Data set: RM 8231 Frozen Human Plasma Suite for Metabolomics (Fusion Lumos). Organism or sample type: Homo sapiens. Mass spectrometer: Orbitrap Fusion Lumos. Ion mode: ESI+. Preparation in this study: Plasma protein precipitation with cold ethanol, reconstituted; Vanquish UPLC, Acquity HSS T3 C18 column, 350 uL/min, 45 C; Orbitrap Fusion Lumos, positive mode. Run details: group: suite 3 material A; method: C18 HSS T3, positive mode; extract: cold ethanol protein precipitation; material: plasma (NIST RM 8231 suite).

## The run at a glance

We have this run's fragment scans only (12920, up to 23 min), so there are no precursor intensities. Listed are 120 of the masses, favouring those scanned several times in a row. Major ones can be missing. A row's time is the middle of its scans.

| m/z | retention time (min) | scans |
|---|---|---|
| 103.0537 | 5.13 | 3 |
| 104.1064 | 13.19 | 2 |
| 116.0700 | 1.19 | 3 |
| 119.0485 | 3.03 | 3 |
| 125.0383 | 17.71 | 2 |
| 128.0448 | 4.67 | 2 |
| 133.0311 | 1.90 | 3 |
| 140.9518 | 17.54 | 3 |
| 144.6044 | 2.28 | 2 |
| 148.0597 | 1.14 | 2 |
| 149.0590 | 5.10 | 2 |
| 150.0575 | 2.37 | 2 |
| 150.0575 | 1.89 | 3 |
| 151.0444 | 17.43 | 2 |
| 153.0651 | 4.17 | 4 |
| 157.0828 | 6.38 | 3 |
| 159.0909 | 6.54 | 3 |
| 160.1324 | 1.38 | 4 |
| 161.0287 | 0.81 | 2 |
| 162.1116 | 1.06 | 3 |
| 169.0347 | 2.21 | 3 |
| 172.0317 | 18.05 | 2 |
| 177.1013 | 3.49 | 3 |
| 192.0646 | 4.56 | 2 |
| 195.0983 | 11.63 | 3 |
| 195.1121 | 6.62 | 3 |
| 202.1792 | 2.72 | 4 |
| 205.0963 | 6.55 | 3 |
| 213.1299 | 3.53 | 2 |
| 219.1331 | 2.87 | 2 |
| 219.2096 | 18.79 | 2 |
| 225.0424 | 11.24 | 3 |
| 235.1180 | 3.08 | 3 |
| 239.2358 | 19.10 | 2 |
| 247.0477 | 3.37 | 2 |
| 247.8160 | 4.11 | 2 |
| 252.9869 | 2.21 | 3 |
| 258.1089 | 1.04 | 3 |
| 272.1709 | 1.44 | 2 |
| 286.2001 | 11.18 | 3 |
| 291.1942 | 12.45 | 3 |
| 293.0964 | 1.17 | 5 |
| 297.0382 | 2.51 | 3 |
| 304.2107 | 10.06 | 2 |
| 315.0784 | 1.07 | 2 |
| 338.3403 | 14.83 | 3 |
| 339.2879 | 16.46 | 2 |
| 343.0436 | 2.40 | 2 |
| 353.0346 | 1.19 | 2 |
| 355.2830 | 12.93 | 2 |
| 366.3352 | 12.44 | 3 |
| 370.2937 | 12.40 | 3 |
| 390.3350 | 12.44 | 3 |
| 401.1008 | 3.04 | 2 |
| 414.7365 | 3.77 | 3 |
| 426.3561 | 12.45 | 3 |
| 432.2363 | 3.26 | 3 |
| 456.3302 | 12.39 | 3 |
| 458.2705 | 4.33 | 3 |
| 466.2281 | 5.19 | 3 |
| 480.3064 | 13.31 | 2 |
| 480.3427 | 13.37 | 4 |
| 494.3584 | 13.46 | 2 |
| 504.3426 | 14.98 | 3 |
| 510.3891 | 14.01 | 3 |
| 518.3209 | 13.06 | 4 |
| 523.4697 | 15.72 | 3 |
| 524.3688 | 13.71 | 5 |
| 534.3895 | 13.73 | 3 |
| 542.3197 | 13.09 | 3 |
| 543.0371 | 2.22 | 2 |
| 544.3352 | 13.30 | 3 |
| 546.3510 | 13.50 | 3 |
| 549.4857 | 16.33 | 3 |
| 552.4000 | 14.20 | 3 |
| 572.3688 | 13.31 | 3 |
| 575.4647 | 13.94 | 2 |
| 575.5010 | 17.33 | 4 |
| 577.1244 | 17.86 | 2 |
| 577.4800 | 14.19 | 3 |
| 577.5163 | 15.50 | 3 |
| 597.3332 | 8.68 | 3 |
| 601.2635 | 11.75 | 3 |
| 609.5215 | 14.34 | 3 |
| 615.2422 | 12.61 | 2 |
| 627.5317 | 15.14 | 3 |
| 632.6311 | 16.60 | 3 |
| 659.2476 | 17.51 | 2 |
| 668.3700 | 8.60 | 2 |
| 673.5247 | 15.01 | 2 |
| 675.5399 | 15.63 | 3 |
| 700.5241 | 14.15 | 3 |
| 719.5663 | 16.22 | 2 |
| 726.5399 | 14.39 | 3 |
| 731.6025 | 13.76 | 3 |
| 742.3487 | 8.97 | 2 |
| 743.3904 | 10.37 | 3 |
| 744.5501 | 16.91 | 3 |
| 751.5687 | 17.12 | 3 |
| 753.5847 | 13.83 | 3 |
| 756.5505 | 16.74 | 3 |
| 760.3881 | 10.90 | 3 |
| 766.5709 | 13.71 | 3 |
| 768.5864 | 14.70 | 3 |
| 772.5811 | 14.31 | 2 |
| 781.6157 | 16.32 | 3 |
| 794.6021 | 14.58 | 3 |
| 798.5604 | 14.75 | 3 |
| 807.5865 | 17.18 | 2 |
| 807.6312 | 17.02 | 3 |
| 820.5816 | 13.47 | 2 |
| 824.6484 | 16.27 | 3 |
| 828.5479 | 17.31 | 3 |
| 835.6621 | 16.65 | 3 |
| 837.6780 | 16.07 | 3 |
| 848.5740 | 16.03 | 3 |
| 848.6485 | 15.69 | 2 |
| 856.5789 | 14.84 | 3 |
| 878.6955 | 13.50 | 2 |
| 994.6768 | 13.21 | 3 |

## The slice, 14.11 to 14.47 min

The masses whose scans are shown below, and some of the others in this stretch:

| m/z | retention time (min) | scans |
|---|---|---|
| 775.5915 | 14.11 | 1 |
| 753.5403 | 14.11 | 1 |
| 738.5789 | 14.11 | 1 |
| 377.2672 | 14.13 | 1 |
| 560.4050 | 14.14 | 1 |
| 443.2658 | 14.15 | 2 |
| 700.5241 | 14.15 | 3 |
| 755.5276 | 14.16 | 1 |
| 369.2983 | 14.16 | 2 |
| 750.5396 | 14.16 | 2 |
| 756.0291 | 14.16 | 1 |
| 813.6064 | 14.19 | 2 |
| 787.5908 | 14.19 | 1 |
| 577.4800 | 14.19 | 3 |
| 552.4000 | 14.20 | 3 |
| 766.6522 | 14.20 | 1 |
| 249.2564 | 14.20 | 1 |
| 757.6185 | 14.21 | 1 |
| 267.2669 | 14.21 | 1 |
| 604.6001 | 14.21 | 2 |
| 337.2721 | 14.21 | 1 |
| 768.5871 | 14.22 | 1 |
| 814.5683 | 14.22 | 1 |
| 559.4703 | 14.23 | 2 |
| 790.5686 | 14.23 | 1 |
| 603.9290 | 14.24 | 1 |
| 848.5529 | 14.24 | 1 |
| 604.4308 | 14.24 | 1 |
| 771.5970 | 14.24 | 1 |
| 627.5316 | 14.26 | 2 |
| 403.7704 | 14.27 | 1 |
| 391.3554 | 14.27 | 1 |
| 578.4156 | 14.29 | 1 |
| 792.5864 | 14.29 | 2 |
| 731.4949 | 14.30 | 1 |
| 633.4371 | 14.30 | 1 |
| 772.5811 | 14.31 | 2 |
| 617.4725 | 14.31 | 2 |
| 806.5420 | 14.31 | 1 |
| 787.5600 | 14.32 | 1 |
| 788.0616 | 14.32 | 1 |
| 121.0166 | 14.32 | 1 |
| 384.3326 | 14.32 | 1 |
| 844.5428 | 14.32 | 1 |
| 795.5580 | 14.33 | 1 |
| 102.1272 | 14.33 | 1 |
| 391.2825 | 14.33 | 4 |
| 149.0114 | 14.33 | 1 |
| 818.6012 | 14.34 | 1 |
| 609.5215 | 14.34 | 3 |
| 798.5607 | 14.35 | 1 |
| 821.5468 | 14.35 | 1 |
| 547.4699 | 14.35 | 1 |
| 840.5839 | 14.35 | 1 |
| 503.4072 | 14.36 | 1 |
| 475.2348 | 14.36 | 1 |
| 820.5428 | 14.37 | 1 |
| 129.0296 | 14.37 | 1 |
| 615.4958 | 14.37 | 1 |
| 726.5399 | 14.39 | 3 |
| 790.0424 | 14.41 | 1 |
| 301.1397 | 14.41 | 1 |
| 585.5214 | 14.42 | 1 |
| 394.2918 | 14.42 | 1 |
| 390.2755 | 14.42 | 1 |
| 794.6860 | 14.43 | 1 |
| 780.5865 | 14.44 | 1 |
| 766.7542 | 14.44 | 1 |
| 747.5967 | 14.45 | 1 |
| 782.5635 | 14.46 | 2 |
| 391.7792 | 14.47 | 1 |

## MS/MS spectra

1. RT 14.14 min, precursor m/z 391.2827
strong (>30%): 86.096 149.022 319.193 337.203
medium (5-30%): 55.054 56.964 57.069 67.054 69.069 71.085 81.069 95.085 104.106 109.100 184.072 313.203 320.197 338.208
Small ions: 109.100 C8H13+, 104.106 C5H14NO+, 95.085 C7H11+, 86.096 C5H12N+, 81.069 C6H9+, 71.085 C5H11+, 69.069 C5H9+, 67.054 C5H7+, 57.069 C4H9+, 55.054 C4H7+.

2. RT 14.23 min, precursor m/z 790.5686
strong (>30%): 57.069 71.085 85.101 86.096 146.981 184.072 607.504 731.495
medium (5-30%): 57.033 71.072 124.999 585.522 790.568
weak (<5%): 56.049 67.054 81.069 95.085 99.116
Tentatively the lipid PC O-36:4 (C44H82NO7P, [M+Na]+). Confidence 0.55.
Fragment ions:
56.049 = C3H6N+
57.033 = C3H5O+
57.069 = C4H9+
67.054 = C5H7+
71.085 = C5H11+
81.069 = C6H9+
85.101 = C6H13+
86.096 = C5H12N+
99.116 = C7H15+
146.981 = C2H5NaO4P+
731.495 = C41H73NaO7P+ (C3H9N lost)
790.568 = C44H82NNaO7P+ precursor

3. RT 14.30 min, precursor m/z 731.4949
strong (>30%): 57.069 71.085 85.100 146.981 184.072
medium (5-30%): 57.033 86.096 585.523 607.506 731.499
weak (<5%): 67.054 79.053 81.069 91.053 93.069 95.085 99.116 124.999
Small ions: 86.096 C5H12N+, 85.100 C6H13+, 71.085 C5H11+, 57.069 C4H9+, 57.033 C3H5O+.

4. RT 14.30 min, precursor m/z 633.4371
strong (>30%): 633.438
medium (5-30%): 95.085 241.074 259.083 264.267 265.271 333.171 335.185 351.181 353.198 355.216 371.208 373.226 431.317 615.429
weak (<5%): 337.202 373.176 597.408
Small ions: 95.085 C7H11+.

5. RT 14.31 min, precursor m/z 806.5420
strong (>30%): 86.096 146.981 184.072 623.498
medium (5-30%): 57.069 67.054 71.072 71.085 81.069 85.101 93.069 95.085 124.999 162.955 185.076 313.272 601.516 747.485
Elutes with scan 2, and together they fit one molecule, C44H82NO7P, as [M+Na]+ there and [M+K]+ here. Without that clue: Small ions: 95.085 C7H11+, 93.069 C7H9+, 86.096 C5H12N+, 85.101 C6H13+, 81.069 C6H9+, 71.085 C5H11+, 67.054 C5H7+, 57.069 C4H9+.

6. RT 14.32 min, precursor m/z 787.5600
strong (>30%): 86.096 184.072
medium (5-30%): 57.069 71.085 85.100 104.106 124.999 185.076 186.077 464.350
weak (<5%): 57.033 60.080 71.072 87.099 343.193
Small ions: 104.106 C5H14NO+, 86.096 C5H12N+, 85.100 C6H13+, 71.085 C5H11+, 57.069 C4H9+.

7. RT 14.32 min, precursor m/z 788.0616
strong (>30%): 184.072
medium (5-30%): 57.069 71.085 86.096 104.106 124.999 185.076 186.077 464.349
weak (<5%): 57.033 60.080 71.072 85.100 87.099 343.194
Small ions: 104.106 C5H14NO+, 86.096 C5H12N+, 71.085 C5H11+, 57.069 C4H9+.

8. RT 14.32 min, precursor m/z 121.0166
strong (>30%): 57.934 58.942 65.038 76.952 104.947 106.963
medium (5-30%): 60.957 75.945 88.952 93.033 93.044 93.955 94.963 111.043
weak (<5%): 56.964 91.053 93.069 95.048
Likely inorganic or metal-containing ion. Confidence 0.80.

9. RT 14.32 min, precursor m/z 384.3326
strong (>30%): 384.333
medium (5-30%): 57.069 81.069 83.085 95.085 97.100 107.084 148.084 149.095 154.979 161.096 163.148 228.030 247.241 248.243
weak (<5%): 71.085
Tentatively 3,5-cholestadien-7-one, CC(C)CCCC(C)C1CCC2C3C(=O)C=C4C=CCCC4(C)C3CCC12C or a related isomer (C27H42O, [M+H]+). Confidence 0.50. Class: Steroids and steroid derivatives. The selected precursor is its M+1 isotope peak.

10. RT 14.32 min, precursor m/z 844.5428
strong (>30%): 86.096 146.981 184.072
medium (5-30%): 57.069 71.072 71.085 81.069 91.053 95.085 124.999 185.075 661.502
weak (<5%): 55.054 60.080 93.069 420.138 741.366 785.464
Small ions: 95.085 C7H11+, 91.053 C7H7+, 86.096 C5H12N+, 81.069 C6H9+, 71.085 C5H11+, 57.069 C4H9+.

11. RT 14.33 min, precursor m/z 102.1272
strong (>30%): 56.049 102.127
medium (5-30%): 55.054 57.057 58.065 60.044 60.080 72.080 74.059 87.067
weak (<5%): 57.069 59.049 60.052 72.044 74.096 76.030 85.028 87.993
Likely formula C6H15N ([M+H]+, ion C6H16N+).

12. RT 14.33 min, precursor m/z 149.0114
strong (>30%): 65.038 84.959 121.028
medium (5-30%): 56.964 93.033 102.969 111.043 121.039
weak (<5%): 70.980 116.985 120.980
Reads as calcium adduct ion (CaC3H9O4+). A better scan would help confirm this. Confidence 0.94.

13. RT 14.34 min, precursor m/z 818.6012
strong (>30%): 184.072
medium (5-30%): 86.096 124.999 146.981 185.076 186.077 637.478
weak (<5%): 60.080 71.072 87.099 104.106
Likely formula C48H84NO7P ([M+H]+, ion C48H85NO7P+). Confidence 0.89.
Fragment ions:
86.096 = C5H12N+
124.999 = C2H6O4P+
184.072 = C5H15NO4P+

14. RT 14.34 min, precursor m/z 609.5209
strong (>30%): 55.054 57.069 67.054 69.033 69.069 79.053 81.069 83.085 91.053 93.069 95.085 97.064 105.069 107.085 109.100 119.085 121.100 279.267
Ion formula probably C41H69O3+.
Fragment ions:
55.054 = C4H7+
57.069 = C4H9+
67.054 = C5H7+
69.033 = C4H5O+
69.069 = C5H9+
79.053 = C6H7+
81.069 = C6H9+
83.085 = C6H11+
91.053 = C7H7+
93.069 = C7H9+
95.085 = C7H11+
97.064 = C6H9O+
105.069 = C8H9+
107.085 = C8H11+
109.100 = C8H13+
119.085 = C9H11+
121.100 = C9H13+
279.267 = C19H35O+

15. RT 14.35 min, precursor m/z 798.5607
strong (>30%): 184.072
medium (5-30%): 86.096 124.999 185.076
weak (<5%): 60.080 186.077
Lipid PC 36:4;O (C44H80NO9P, [M+H]+); chains and positions are not fixed. Confidence 0.96.
Fragment ions:
86.096 = C5H12N+
124.999 = C2H6O4P+
184.072 = C5H15NO4P+

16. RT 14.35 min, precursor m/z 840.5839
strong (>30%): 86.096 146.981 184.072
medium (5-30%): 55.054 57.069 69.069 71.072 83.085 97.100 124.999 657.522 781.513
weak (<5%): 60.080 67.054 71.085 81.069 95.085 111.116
Comes out with scan 13, and the two masses fit one molecule, C48H84NO7P, as [M+H]+ there and [M+Na]+ here. That would make the ion C48H84NNaO7P+.
Fragment ions:
55.054 = C4H7+
57.069 = C4H9+
69.069 = C5H9+
83.085 = C6H11+
86.096 = C5H12N+
97.100 = C7H13+
146.981 = C2H5NaO4P+

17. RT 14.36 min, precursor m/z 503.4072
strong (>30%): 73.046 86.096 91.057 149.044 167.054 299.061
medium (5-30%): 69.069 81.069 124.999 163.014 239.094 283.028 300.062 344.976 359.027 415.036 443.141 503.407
Likely siloxane background ion. Confidence 0.95.

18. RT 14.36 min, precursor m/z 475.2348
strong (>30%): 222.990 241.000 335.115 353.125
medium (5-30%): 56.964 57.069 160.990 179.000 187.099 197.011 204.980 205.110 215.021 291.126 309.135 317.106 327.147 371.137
Small ions: 57.069 C4H9+.

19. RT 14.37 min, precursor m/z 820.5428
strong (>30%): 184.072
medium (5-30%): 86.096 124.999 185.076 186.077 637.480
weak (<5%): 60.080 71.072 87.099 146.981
Appears at about the same time as scan 15, and the two masses fit one molecule, C44H80NO9P, as [M+H]+ there and [M+Na]+ here. The ion is then C44H80NNaO9P+.
Fragment ions:
86.096 = C5H12N+
146.981 = C2H5NaO4P+

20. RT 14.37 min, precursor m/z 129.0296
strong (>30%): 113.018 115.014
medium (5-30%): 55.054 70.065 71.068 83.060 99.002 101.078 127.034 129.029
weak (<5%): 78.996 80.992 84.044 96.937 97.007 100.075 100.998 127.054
Reads as magnesium adduct ion (MgC6H5N2+). Confidence 0.91.

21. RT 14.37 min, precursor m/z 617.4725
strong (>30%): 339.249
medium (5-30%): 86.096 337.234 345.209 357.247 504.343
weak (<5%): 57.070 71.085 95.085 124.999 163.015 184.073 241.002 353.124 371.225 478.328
Ion formula probably C36H66NaO6+. This ion alone may not settle the call. Confidence 0.53.
Fragment ions:
337.234 = C20H33O4+
339.249 = C20H35O4+

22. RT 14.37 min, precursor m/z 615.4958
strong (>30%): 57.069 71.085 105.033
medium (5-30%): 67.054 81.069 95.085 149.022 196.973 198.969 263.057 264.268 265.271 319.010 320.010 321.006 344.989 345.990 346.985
Ion formula probably C39H67O5+.
Fragment ions:
57.069 = C4H9+
67.054 = C5H7+
71.085 = C5H11+
81.069 = C6H9+
95.085 = C7H11+
105.033 = C7H5O+
149.022 = C8H5O3+

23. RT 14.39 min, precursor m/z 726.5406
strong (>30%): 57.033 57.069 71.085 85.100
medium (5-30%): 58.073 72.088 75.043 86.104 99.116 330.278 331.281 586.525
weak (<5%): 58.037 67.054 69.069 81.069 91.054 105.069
Ion formula probably C41H77NO7P+. Confidence 0.71.
Fragment ions:
57.033 = C3H5O+
57.069 = C4H9+
67.054 = C5H7+
69.069 = C5H9+
71.085 = C5H11+
75.043 = C3H7O2+
81.069 = C6H9+
85.100 = C6H13+
99.116 = C7H15+
105.069 = C8H9+
330.278 = C22H36NO+
331.281 = C19H39O4+

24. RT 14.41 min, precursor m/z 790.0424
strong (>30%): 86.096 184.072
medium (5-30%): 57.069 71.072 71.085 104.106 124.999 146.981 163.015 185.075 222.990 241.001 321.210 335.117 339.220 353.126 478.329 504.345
Small ions: 104.106 C5H14NO+, 86.096 C5H12N+, 71.085 C5H11+, 57.069 C4H9+.

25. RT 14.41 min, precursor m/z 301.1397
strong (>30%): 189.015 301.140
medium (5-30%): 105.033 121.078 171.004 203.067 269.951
Likely formula C16H22O4 ([M+Na]+, ion C16H22NaO4+). Confidence 0.95.
Fragment ions:
105.033 = C7H5O+ (C9H17NaO3 lost)
189.015 = C8H6NaO4+ (C8H16 lost)
203.067 = C10H12NaO3+ (C6H10O lost)
301.140 = C16H22NaO4+ precursor
Structure candidates for C16H22O4 [M+Na]+, most likely first:
Dibutyl phthalate, CCCCOC(=O)c1ccccc1C(=O)OCCCC: 48%
MEHP, CCCCC(CC)COC(=O)c1ccccc1C(=O)O: 16%
Octyl hydrogen phthalate, CCCCCCCCOC(=O)c1ccccc1C(=O)O: 13%
2-octan-2-yloxycarbonylbenzoic acid, CCCCCCC(C)OC(=O)c1ccccc1C(=O)O: 4%
none of these: 19%

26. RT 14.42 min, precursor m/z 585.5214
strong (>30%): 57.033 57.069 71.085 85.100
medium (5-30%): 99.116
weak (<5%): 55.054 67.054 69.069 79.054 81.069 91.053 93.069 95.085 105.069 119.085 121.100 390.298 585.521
Ion formula probably C39H69O3+. This ion alone may not settle the call. Confidence 0.59.
Fragment ions:
57.033 = C3H5O+
57.069 = C4H9+
67.054 = C5H7+
71.085 = C5H11+
81.069 = C6H9+
85.100 = C6H13+
95.085 = C7H11+
99.116 = C7H15+
585.521 = C39H69O3+ precursor

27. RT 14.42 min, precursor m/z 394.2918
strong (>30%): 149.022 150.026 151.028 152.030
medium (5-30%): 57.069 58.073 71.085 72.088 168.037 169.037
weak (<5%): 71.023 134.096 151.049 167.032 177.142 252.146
Small ions: 71.085 C5H11+, 57.069 C4H9+.

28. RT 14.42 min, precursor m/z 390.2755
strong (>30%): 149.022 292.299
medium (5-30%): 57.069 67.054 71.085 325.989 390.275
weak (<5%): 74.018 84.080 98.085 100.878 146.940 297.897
Ion formula C20H41NO4P+; adduct and structure open. A better scan would help confirm this.

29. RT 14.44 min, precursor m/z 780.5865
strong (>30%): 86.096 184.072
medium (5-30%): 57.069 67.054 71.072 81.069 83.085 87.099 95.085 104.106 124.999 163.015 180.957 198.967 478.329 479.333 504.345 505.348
Ion formula probably C45H83NO7P+.
Fragment ions:
57.069 = C4H9+
67.054 = C5H7+
81.069 = C6H9+
83.085 = C6H11+
86.096 = C5H12N+
95.085 = C7H11+
104.106 = C5H14NO+
124.999 = C2H6O4P+
163.015 = C5H8O4P+
184.072 = C5H15NO4P+

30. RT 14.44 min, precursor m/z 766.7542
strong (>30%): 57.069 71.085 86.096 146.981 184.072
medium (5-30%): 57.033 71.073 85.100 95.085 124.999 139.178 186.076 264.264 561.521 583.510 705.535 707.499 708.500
Small ions: 95.085 C7H11+, 86.096 C5H12N+, 85.100 C6H13+, 71.085 C5H11+, 57.069 C4H9+, 57.033 C3H5O+.

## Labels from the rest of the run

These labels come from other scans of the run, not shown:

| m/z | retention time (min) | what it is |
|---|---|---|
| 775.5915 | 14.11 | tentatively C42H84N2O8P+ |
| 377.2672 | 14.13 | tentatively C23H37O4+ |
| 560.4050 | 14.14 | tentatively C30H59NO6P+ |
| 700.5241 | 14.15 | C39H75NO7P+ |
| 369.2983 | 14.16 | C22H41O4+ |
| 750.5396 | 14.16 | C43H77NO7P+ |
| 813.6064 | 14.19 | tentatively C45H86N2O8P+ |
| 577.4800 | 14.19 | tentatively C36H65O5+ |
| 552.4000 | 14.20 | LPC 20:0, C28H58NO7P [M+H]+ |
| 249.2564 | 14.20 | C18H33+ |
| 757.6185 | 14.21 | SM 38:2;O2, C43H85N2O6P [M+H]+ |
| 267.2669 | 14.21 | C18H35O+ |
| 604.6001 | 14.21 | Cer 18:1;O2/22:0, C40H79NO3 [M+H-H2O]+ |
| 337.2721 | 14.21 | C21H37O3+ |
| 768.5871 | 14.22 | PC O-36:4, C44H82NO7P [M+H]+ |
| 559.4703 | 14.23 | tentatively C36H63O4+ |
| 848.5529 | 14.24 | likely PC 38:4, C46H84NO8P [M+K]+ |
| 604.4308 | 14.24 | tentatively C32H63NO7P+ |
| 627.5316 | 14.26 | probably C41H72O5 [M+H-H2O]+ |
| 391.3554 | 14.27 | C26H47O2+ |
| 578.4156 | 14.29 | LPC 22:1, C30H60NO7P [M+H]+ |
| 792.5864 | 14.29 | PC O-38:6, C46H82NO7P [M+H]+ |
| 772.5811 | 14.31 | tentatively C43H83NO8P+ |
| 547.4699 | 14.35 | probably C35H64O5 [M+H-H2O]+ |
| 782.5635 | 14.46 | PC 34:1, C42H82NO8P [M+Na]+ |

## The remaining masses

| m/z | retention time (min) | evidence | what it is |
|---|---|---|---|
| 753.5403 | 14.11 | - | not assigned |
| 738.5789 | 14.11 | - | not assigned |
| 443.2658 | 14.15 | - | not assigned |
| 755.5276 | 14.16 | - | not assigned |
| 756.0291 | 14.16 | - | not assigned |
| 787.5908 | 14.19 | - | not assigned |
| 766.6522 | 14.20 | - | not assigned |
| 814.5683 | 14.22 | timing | probably [M+Na]+ of the molecule that gives 792.5864 (PC O-38:6) |
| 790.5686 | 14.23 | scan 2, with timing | probably [M+Na]+ of the molecule that gives 768.5871 (PC O-36:4) |
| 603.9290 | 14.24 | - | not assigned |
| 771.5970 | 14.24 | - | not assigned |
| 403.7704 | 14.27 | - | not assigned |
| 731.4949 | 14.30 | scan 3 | not assigned |
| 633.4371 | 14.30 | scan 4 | not assigned |
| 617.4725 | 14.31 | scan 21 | tentatively C36H66NaO6+ |
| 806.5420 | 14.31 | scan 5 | not assigned |
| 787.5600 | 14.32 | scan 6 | not assigned |
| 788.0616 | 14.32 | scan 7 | not assigned |
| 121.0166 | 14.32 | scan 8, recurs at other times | probably an inorganic or metal-containing ion (perhaps background, or a peak's tail) |
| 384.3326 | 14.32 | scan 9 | perhaps an isotope peak of C27H43O+ |
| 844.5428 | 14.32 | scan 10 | not assigned |
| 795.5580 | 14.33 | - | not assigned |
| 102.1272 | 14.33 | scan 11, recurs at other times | probably C6H15N [M+H]+ (perhaps background, or a peak's tail) |
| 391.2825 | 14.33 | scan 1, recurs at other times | not assigned (perhaps background, or a peak's tail) |
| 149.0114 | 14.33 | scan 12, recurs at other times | probably a calcium adduct ion (perhaps background, or a peak's tail) |
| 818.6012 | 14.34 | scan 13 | probably C48H84NO7P [M+H]+ |
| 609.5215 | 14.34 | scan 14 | tentatively C41H69O3+ |
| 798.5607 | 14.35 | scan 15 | PC 36:4;O, C44H80NO9P [M+H]+ |
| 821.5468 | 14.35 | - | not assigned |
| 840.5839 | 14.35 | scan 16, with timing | probably [M+Na]+ of the molecule that gives 818.6012 (C48H84NO7P) |
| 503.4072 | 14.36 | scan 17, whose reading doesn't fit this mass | not assigned |
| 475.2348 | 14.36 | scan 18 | not assigned |
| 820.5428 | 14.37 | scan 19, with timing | probably [M+Na]+ of the molecule that gives 798.5607 (PC 36:4;O) |
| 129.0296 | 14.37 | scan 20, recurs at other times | probably a magnesium adduct ion (perhaps background, or a peak's tail) |
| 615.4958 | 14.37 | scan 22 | tentatively C39H67O5+ |
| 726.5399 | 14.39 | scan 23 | tentatively C41H77NO7P+ |
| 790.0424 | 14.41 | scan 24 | not assigned |
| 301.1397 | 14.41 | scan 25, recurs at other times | probably C16H22O4 [M+Na]+ (perhaps background, or a peak's tail) |
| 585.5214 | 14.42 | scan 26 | tentatively C39H69O3+ |
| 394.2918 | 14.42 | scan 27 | not assigned |
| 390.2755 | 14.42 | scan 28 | probably C20H41NO4P+ |
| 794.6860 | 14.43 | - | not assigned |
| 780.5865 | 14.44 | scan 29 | tentatively C45H83NO7P+ |
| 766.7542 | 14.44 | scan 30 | not assigned |
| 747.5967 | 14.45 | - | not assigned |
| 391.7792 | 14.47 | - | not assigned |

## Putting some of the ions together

- At 14.22 min, 2 masses probably come from one molecule, PC O-36:4 (C44H82NO7P): 768.5871 [M+H]+ and 790.5686 [M+Na]+.
- At 14.29 min, 2 masses probably come from one molecule, PC O-38:6 (C46H82NO7P): 792.5864 [M+H]+ and 814.5683 [M+Na]+.
- At 14.34 min, 2 masses probably come from one molecule, C48H84NO7P: 818.6012 [M+H]+ and 840.5839 [M+Na]+.
- At 14.35 min, 2 masses probably come from one molecule, PC 36:4;O (C44H80NO9P): 798.5607 [M+H]+ and 820.5428 [M+Na]+.